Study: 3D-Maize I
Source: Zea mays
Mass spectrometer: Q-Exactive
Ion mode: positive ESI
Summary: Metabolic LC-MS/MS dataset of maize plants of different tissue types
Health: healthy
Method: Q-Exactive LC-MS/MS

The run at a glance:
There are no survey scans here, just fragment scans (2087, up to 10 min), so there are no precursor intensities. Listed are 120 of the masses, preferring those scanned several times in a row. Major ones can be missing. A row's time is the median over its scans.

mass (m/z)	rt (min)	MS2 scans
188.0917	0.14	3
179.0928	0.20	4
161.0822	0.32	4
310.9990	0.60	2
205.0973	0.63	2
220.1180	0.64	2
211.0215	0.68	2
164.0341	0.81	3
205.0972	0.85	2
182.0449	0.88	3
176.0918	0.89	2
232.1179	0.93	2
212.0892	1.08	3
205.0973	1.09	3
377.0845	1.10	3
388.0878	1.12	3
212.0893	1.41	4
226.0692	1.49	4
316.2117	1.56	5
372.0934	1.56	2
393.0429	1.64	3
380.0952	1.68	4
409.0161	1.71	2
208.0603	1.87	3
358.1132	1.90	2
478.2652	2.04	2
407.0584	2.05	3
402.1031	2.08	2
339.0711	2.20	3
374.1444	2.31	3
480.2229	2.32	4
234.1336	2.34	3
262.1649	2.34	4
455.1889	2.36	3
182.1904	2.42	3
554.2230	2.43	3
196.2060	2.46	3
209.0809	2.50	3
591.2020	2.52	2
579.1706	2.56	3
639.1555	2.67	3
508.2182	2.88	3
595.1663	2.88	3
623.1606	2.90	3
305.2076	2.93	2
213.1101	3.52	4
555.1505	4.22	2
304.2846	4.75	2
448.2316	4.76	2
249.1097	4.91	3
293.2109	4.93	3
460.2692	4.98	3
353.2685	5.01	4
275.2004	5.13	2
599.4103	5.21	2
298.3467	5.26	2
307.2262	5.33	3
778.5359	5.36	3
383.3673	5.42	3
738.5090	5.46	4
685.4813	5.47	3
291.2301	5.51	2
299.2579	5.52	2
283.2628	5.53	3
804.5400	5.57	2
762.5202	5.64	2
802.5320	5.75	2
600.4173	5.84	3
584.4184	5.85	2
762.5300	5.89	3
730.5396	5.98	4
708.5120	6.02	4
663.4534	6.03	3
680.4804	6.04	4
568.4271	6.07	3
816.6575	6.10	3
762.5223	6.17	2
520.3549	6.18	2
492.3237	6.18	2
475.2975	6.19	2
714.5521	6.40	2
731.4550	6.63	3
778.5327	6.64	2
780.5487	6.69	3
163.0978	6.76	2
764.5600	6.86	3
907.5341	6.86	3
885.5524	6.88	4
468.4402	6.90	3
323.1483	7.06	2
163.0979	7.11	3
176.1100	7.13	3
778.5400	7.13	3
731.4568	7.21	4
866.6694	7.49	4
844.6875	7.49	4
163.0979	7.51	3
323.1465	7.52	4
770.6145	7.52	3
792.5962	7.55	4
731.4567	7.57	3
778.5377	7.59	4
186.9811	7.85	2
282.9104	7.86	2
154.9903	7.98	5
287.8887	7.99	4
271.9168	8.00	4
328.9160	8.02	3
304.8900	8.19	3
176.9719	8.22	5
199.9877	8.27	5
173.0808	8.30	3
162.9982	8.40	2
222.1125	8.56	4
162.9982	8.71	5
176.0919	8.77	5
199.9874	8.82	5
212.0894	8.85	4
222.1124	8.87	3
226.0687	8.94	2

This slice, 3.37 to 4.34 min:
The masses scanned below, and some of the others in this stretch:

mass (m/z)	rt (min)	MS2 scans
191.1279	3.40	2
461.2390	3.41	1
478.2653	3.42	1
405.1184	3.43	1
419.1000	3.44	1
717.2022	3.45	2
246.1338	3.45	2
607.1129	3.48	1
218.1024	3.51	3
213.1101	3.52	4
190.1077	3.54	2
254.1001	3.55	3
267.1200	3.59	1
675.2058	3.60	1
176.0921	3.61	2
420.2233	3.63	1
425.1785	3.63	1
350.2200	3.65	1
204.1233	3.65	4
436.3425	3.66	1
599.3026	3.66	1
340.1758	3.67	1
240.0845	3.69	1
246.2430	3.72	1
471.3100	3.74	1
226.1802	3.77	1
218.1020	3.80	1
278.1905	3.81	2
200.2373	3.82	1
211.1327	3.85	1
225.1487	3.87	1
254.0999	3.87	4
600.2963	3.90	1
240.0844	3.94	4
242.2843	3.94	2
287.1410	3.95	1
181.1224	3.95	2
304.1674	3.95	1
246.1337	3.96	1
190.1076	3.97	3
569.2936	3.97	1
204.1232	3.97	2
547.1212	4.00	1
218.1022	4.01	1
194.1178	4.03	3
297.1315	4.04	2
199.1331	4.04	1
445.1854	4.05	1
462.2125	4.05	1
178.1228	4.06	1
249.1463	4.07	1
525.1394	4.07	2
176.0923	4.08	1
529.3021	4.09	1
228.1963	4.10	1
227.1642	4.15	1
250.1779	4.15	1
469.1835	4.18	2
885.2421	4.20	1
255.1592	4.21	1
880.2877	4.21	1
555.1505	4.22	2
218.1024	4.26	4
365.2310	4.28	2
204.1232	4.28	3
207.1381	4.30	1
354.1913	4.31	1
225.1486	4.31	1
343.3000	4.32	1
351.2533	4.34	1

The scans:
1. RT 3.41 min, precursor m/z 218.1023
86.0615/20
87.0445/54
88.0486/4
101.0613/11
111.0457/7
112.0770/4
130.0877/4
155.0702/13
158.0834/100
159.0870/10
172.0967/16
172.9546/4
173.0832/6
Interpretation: Ion formula probably C9H16NO5+. The call may need more than this one scan.

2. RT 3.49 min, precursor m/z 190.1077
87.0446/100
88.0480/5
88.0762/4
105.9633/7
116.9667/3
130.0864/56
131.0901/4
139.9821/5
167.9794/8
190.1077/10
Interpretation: Ion formula C8H16NO4+; adduct and structure open. Likely class: Carboxylic acids and derivatives.
Peaks:
- m/z 190.1077 precursor
- m/z 130.0864 C6H12NO2+
- m/z 87.0446 C4H7O2+

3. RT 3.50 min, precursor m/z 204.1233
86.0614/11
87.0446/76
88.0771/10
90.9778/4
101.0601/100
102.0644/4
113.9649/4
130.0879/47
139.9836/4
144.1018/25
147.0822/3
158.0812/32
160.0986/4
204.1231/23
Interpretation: Ion formula C9H18NO4+; adduct and structure open. Likely class: Carboxylic acids and derivatives.
Peaks:
- m/z 204.1231 precursor
- m/z 158.0812 C7H12NO3+
- m/z 144.1018 C7H14NO2+
- m/z 101.0601 C5H9O2+
- m/z 87.0446 C4H7O2+

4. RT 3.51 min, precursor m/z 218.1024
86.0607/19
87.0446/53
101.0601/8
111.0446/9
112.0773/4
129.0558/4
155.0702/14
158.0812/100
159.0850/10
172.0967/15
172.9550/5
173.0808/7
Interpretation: Ion C9H16NO5+, likely [M+H]+ of C9H15NO5; structure open. Likely class: Carboxylic acids and derivatives.
Structure candidates for C9H15NO5 [M+H]+, most likely first:
- 2-[2-acetyloxyethyl(formyl)amino]ethyl acetate, CC(=O)OCCN(C=O)CCOC(C)=O (0.11)
- not listed (0.89)
Peaks:
- m/z 173.0808 C8H13O4+
- m/z 172.0967 C8H14NO3+
- m/z 158.0812 C7H12NO3+
- m/z 155.0702 C8H11O3+
- m/z 111.0446 C6H7O2+
- m/z 101.0601 C5H9O2+
- m/z 87.0446 C4H7O2+
- m/z 86.0607 C4H8NO+

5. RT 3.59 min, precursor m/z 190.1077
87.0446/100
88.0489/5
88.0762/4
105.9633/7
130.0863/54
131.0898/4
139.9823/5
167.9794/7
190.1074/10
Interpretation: Ion formula C8H16NO4+; adduct and structure open. Likely class: Carboxylic acids and derivatives.
Peaks:
- m/z 190.1074 precursor
- m/z 130.0863 C6H12NO2+
- m/z 87.0446 C4H7O2+

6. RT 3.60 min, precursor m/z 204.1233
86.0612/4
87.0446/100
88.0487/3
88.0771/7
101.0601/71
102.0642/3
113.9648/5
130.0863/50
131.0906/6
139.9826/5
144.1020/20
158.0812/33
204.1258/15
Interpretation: Ion formula C9H18NO4+; adduct and structure open. Likely class: Carboxylic acids and derivatives.
Peaks:
- m/z 204.1258 precursor
- m/z 158.0812 C7H12NO3+
- m/z 144.1020 C7H14NO2+
- m/z 130.0863 C6H12NO2+
- m/z 101.0601 C5H9O2+
- m/z 87.0446 C4H7O2+

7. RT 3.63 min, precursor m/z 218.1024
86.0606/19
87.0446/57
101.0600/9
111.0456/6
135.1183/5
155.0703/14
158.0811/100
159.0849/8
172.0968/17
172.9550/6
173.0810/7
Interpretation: Ion C9H16NO5+, likely [M+H]+ of C9H15NO5; structure open. Likely class: Carboxylic acids and derivatives.
Structure candidates for C9H15NO5 [M+H]+, most likely first:
- 2-[2-acetyloxyethyl(formyl)amino]ethyl acetate, CC(=O)OCCN(C=O)CCOC(C)=O (0.11)
- not listed (0.89)
Peaks:
- m/z 173.0810 C8H13O4+
- m/z 172.0968 C8H14NO3+
- m/z 158.0811 C7H12NO3+
- m/z 155.0703 C8H11O3+
- m/z 101.0600 C5H9O2+
- m/z 87.0446 C4H7O2+
- m/z 86.0606 C4H8NO+

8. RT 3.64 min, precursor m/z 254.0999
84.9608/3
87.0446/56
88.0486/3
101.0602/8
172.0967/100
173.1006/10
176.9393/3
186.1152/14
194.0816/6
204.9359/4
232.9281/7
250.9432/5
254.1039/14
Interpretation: Ion C10H17NNaO5+, likely [M+Na]+ of C10H17NO5; structure open. Likely class: Carboxylic acids and derivatives. Another ion of the same compound would help confirm this.
Peaks:
- m/z 194.0816 C10H12NO3+
- m/z 172.0967 C8H14NO3+
- m/z 101.0602 C5H9O2+
- m/z 87.0446 C4H7O2+

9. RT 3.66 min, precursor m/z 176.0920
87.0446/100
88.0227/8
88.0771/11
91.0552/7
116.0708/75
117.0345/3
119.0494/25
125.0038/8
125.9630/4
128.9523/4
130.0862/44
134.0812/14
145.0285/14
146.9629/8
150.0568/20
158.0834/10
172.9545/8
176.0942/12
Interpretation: Ion C7H14NO4+, likely [M+H]+ of C7H13NO4; structure open. Likely class: Carboxylic acids and derivatives.
Peaks:
- m/z 176.0942 precursor
- m/z 134.0812 C5H12NO3+
- m/z 130.0862 C6H12NO2+
- m/z 116.0708 C5H10NO2+
- m/z 87.0446 C4H7O2+

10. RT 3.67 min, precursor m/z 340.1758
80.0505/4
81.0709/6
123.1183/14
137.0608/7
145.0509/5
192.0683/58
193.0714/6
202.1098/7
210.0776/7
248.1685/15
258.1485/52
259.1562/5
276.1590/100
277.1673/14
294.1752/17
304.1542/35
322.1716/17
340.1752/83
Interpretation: Ion formula C17H26NO6+; adduct and structure open.
Peaks:
- m/z 340.1752 precursor
- m/z 304.1542 C17H22NO4+
- m/z 277.1673 C16H23NO3+•
- m/z 276.1590 C16H22NO3+
- m/z 258.1485 C16H20NO2+
- m/z 137.0608 C8H9O2+
- m/z 81.0709 C6H9+
- m/z 80.0505 C5H6N+

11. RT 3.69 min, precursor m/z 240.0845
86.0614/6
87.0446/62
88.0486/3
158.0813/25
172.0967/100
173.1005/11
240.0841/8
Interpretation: Ion C9H15NNaO5+, likely [M+Na]+ of C9H15NO5; structure open. Likely class: Carboxylic acids and derivatives. Another ion of the same compound would help confirm this.
Peaks:
- m/z 240.0841 precursor
- m/z 172.0967 C8H14NO3+
- m/z 158.0813 C7H12NO3+
- m/z 87.0446 C4H7O2+

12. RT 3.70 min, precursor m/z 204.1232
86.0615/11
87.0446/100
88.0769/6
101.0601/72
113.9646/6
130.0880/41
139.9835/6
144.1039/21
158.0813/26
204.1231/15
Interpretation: Ion formula C9H18NO4+; adduct and structure open. Likely class: Carboxylic acids and derivatives.
Peaks:
- m/z 204.1231 precursor
- m/z 158.0813 C7H12NO3+
- m/z 101.0601 C5H9O2+
- m/z 88.0769 C4H10NO+
- m/z 87.0446 C4H7O2+

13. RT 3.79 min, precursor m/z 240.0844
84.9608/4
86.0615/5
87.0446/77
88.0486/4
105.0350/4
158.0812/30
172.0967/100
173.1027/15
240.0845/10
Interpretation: Ion C9H15NNaO5+, likely [M+Na]+ of C9H15NO5; structure open. Likely class: Carboxylic acids and derivatives. Another ion of the same compound would help confirm this.
Peaks:
- m/z 240.0845 precursor
- m/z 172.0967 C8H14NO3+
- m/z 158.0812 C7H12NO3+
- m/z 87.0446 C4H7O2+

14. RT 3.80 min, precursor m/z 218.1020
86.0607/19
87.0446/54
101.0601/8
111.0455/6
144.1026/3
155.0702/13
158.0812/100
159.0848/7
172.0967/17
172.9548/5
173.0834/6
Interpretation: Ion C9H16NO5+, likely [M+H]+ of C9H15NO5; structure open. Likely class: Carboxylic acids and derivatives.
Structure candidates for C9H15NO5 [M+H]+, most likely first:
- 2-[2-acetyloxyethyl(formyl)amino]ethyl acetate, CC(=O)OCCN(C=O)CCOC(C)=O (0.11)
- not listed (0.89)
Peaks:
- m/z 172.0967 C8H14NO3+
- m/z 158.0812 C7H12NO3+
- m/z 155.0702 C8H11O3+
- m/z 101.0601 C5H9O2+
- m/z 87.0446 C4H7O2+
- m/z 86.0607 C4H8NO+

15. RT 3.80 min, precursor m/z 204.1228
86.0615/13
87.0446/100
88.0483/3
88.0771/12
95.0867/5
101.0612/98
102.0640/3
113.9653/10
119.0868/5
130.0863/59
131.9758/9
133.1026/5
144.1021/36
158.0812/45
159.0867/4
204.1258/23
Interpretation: Ion formula C9H18NO4+; adduct and structure open.
Peaks:
- m/z 204.1258 precursor
- m/z 158.0812 C7H12NO3+
- m/z 144.1021 C7H14NO2+
- m/z 130.0863 C6H12NO2+
- m/z 95.0867 C7H11+
- m/z 87.0446 C4H7O2+

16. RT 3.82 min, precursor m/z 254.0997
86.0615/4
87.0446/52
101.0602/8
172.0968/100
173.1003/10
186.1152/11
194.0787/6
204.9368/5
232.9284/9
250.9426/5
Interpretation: Ion C10H17NNaO5+, likely [M+Na]+ of C10H17NO5; structure open. Likely class: Carboxylic acids and derivatives. Another ion of the same compound would help confirm this.
Peaks:
- m/z 194.0787 C8H13NNaO3+
- m/z 172.0968 C8H14NO3+
- m/z 101.0602 C5H9O2+
- m/z 87.0446 C4H7O2+

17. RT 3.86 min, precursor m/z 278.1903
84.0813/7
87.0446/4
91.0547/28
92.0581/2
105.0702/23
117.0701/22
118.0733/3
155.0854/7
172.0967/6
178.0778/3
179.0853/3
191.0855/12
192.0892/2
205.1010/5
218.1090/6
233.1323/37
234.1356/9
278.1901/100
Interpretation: Ion formula C20H24N+; adduct and structure open. Likely class: Dibenzocycloheptenes.
Peaks:
- m/z 278.1901 precursor
- m/z 233.1323 C18H17+
- m/z 218.1090 C17H14+•
- m/z 205.1010 C16H13+
- m/z 191.0855 C15H11+
- m/z 179.0853 C14H11+
- m/z 155.0854 C12H11+
- m/z 117.0701 C9H9+
- m/z 105.0702 C8H9+
- m/z 91.0547 C7H7+
- m/z 84.0813 C5H10N+

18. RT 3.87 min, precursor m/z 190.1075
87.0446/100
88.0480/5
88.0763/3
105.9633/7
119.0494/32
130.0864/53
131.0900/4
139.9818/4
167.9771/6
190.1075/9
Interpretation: Ion formula C8H16NO4+; adduct and structure open. Likely class: Carboxylic acids and derivatives.
Peaks:
- m/z 190.1075 precursor
- m/z 130.0864 C6H12NO2+
- m/z 119.0494 C8H7O+
- m/z 87.0446 C4H7O2+

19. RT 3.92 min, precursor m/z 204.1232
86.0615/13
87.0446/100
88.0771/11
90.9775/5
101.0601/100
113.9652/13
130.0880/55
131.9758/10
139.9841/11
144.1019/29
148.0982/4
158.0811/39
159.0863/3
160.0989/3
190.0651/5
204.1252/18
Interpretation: Ion formula C9H18NO4+; adduct and structure open.
Peaks:
- m/z 204.1252 precursor
- m/z 158.0811 C7H12NO3+
- m/z 144.1019 C7H14NO2+
- m/z 101.0601 C5H9O2+
- m/z 87.0446 C4H7O2+

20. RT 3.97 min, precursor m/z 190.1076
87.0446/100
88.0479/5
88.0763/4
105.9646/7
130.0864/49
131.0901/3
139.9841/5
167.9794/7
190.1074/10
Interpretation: Ion formula C8H16NO4+; adduct and structure open.
Peaks:
- m/z 190.1074 precursor
- m/z 130.0864 C6H12NO2+
- m/z 87.0446 C4H7O2+

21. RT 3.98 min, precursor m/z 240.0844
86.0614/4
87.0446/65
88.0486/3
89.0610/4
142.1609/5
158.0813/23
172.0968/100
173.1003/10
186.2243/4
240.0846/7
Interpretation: Ion C9H15NNaO5+, likely [M+Na]+ of C9H15NO5; structure open. Likely class: Carboxylic acids and derivatives. Another ion of the same compound would help confirm this.
Peaks:
- m/z 240.0846 precursor
- m/z 172.0968 C8H14NO3+
- m/z 158.0813 C7H12NO3+
- m/z 87.0446 C4H7O2+

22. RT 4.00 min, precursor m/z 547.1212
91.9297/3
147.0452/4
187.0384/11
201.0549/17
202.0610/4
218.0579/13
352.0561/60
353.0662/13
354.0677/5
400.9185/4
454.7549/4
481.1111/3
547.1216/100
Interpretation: Ion C27H24NaO11+, likely [M+Na]+ of C27H24O11; structure open.
Peaks:
- m/z 547.1216 precursor
- m/z 481.1111 C23H22NaO10+
- m/z 353.0662 C19H13O7+
- m/z 352.0561 C17H13NaO7+•
- m/z 218.0579 C12H10O4+•
- m/z 201.0549 C12H9O3+
- m/z 187.0384 C11H7O3+
- m/z 147.0452 C9H7O2+

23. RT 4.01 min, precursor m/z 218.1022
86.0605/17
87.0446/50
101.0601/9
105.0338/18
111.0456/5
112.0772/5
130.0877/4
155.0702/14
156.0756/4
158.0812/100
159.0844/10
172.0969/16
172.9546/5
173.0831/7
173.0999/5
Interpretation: Ion C9H16NO5+, likely [M+H]+ of C9H15NO5; structure open. Likely class: Carboxylic acids and derivatives.
Structure candidates for C9H15NO5 [M+H]+, most likely first:
- 2-[2-acetyloxyethyl(formyl)amino]ethyl acetate, CC(=O)OCCN(C=O)CCOC(C)=O (0.11)
- not listed (0.89)
Peaks:
- m/z 172.0969 C8H14NO3+
- m/z 158.0812 C7H12NO3+
- m/z 155.0702 C8H11O3+
- m/z 105.0338 C7H5O+
- m/z 101.0601 C5H9O2+
- m/z 87.0446 C4H7O2+
- m/z 86.0605 C4H8NO+

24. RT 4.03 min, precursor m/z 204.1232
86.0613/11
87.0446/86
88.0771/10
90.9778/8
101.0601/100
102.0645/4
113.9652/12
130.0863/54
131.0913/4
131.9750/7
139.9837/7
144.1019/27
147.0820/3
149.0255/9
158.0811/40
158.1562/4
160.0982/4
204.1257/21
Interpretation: Ion formula C9H18NO4+; adduct and structure open.
Peaks:
- m/z 204.1257 precursor
- m/z 158.0811 C7H12NO3+
- m/z 144.1019 C7H14NO2+
- m/z 130.0863 C6H12NO2+
- m/z 101.0601 C5H9O2+
- m/z 87.0446 C4H7O2+

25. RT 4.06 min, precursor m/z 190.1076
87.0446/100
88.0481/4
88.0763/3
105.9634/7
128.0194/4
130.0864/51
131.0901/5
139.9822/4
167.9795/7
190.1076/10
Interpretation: Ion formula C8H16NO4+; adduct and structure open. Likely class: Carboxylic acids and derivatives.
Peaks:
- m/z 190.1076 precursor
- m/z 130.0864 C6H12NO2+
- m/z 87.0446 C4H7O2+

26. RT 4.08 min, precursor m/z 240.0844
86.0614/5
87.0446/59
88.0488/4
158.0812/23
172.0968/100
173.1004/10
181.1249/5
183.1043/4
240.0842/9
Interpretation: Ion C9H15NNaO5+, likely [M+Na]+ of C9H15NO5; structure open. Likely class: Carboxylic acids and derivatives. Another ion of the same compound would help confirm this.
Peaks:
- m/z 240.0842 precursor
- m/z 172.0968 C8H14NO3+
- m/z 158.0812 C7H12NO3+
- m/z 87.0446 C4H7O2+

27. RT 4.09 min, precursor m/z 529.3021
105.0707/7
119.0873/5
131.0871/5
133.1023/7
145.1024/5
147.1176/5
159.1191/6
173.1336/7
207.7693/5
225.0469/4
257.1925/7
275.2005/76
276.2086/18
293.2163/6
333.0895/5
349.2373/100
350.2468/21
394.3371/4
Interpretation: Ion C27H45O10+, likely [M+H]+ of C27H44O10; structure open. Likely class: Fatty Acyls.
Structure candidates for C27H44O10 [M+H]+, most likely first:
- CCC=CCC1C(=O)C=CC1CCCCCCCC(=O)OCC(O)COC1OC(CO)C(O)C(O)C1O (0.13)
- not listed (0.87)
Peaks:
- m/z 350.2468 C21H34O4+•
- m/z 349.2373 C21H33O4+
- m/z 276.2086 C18H28O2+•
- m/z 275.2005 C18H27O2+
- m/z 173.1336 C13H17+
- m/z 147.1176 C11H15+
- m/z 145.1024 C11H13+
- m/z 133.1023 C10H13+
- m/z 105.0707 C8H9+

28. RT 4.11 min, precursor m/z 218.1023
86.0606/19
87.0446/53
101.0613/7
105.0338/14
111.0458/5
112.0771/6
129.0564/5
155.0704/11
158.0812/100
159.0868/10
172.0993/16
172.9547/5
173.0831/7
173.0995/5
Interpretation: Ion C9H16NO5+, likely [M+H]+ of C9H15NO5; structure open. Likely class: Carboxylic acids and derivatives.
Structure candidates for C9H15NO5 [M+H]+, most likely first:
- 2-[2-acetyloxyethyl(formyl)amino]ethyl acetate, CC(=O)OCCN(C=O)CCOC(C)=O (0.11)
- not listed (0.89)
Peaks:
- m/z 158.0812 C7H12NO3+
- m/z 155.0704 C8H11O3+
- m/z 105.0338 C7H5O+
- m/z 87.0446 C4H7O2+
- m/z 86.0606 C4H8NO+

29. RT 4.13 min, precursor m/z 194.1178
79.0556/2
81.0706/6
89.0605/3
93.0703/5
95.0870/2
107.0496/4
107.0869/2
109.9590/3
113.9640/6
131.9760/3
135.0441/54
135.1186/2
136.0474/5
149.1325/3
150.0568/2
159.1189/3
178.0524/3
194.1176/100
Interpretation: Ion formula C11H16NO2+; adduct and structure open.
Peaks:
- m/z 194.1176 precursor
- m/z 135.0441 C8H7O2+
- m/z 107.0496 C7H7O+
- m/z 93.0703 C7H9+
- m/z 81.0706 C6H9+

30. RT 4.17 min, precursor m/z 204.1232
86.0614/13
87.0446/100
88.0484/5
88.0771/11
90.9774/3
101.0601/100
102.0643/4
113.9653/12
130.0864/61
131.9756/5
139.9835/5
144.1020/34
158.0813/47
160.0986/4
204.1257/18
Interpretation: Ion formula C9H18NO4+; adduct and structure open. Likely class: Carboxylic acids and derivatives.
Peaks:
- m/z 204.1257 precursor
- m/z 158.0813 C7H12NO3+
- m/z 144.1020 C7H14NO2+
- m/z 130.0864 C6H12NO2+
- m/z 101.0601 C5H9O2+
- m/z 87.0446 C4H7O2+

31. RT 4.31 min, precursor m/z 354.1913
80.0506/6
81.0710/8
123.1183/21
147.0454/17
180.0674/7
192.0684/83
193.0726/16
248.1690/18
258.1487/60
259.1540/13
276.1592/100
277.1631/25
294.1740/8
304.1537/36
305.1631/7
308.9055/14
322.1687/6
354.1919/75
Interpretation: Ion C18H28NO6+, likely [M+H]+ of C18H27NO6; structure open.

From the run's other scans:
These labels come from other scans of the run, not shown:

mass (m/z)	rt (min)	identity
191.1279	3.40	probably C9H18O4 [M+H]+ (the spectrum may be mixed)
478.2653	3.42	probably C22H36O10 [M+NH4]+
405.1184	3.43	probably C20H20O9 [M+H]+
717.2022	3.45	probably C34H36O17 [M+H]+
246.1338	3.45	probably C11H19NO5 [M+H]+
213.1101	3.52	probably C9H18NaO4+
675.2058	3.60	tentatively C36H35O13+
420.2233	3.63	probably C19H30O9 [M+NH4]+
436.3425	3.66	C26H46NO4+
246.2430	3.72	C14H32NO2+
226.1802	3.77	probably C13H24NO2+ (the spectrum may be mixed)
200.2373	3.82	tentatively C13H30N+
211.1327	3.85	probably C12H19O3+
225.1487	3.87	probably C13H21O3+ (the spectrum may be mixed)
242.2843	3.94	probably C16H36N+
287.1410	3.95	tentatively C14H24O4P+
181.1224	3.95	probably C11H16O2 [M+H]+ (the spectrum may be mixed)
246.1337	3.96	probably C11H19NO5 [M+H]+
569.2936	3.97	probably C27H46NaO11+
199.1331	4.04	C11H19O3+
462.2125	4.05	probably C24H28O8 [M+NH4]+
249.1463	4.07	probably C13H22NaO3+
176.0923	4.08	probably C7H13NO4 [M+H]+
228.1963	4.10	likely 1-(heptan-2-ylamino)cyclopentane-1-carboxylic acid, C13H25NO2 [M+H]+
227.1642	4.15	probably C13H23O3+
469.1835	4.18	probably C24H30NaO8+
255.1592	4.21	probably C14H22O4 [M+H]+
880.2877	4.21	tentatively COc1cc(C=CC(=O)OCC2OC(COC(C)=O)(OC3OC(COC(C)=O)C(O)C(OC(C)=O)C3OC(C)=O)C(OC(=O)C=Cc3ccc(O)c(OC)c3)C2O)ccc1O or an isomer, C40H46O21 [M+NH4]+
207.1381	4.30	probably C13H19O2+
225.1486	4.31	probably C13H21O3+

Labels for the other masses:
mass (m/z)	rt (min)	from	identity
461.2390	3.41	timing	probably [M+H]+ of the molecule that gives 478.2653 (C22H36O10)
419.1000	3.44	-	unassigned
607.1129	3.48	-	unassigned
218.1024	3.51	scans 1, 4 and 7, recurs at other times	probably C9H15NO5 [M+H]+ (perhaps background, or a peak's tail)
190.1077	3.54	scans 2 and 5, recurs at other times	C8H16NO4+ (perhaps background, or a peak's tail)
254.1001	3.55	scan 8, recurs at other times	probably C10H17NO5 [M+Na]+ (perhaps background, or a peak's tail)
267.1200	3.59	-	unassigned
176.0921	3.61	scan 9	probably C7H13NO4 [M+H]+
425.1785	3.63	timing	probably [M+Na]+ of the molecule that gives 420.2233 (C19H30O9)
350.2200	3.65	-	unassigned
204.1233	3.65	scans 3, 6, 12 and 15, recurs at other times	C9H18NO4+ (perhaps background, or a peak's tail)
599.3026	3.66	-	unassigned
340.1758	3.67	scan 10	C17H26NO6+
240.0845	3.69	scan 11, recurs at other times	probably C9H15NO5 [M+Na]+ (perhaps background, or a peak's tail)
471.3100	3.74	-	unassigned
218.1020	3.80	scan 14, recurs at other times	probably C9H15NO5 [M+H]+ (perhaps background, or a peak's tail)
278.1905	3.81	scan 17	C20H24N+
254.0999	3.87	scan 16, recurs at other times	probably C10H17NO5 [M+Na]+ (perhaps background, or a peak's tail)
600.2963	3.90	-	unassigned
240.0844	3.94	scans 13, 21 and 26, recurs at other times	probably C9H15NO5 [M+Na]+ (perhaps background, or a peak's tail)
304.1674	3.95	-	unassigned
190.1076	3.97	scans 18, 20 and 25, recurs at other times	C8H16NO4+ (perhaps background, or a peak's tail)
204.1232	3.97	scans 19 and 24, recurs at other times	C9H18NO4+ (perhaps background, or a peak's tail)
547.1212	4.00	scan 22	probably C27H24O11 [M+Na]+
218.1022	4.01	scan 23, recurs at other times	probably C9H15NO5 [M+H]+ (perhaps background, or a peak's tail)
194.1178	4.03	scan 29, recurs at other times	C11H16NO2+ (perhaps background, or a peak's tail)
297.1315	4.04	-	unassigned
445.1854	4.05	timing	probably [M+H]+ of the molecule that gives 462.2125 (C24H28O8)
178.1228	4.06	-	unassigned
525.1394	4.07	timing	probably [M+H]+ of the molecule that gives 547.1212 (C27H24O11)
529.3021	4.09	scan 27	probably C27H44O10 [M+H]+
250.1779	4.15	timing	probably [M+Na]+ of the molecule that gives 228.1963 (C13H25NO2)
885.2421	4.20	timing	probably [M+Na]+ of the molecule that gives 880.2877 (C40H46O21)
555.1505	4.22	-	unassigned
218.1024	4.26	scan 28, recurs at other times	probably C9H15NO5 [M+H]+ (perhaps background, or a peak's tail)
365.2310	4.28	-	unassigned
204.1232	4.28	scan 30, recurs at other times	C9H18NO4+ (perhaps background, or a peak's tail)
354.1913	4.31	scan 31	probably C18H27NO6 [M+H]+
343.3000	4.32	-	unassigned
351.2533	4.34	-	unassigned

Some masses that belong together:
- At 3.42 min, 2 masses probably come from one molecule, C22H36O10: 478.2653 [M+NH4]+ and 461.2390 [M+H]+.
- At 3.63 min, 2 masses probably come from one molecule, C19H30O9: 420.2233 [M+NH4]+ and 425.1785 [M+Na]+.
- At 4.00 min, 2 masses probably come from one molecule, C27H24O11: 547.1212 [M+Na]+ and 525.1394 [M+H]+.
- At 4.05 min, 2 masses probably come from one molecule, C24H28O8: 462.2125 [M+NH4]+ and 445.1854 [M+H]+.
- At 4.10 min, 2 masses probably come from one molecule, likely 1-(heptan-2-ylamino)cyclopentane-1-carboxylic acid (C13H25NO2): 228.1963 [M+H]+ and 250.1779 [M+Na]+.
- At 4.21 min, 2 masses probably come from one molecule, tentatively COc1cc(C=CC(=O)OCC2OC(COC(C)=O)(OC3OC(COC(C)=O)C(O)C(OC(C)=O)C3OC(C)=O)C(OC(=O)C=Cc3ccc(O)c(OC)c3)C2O)ccc1O or an isomer (C40H46O21): 880.2877 [M+NH4]+ and 885.2421 [M+Na]+.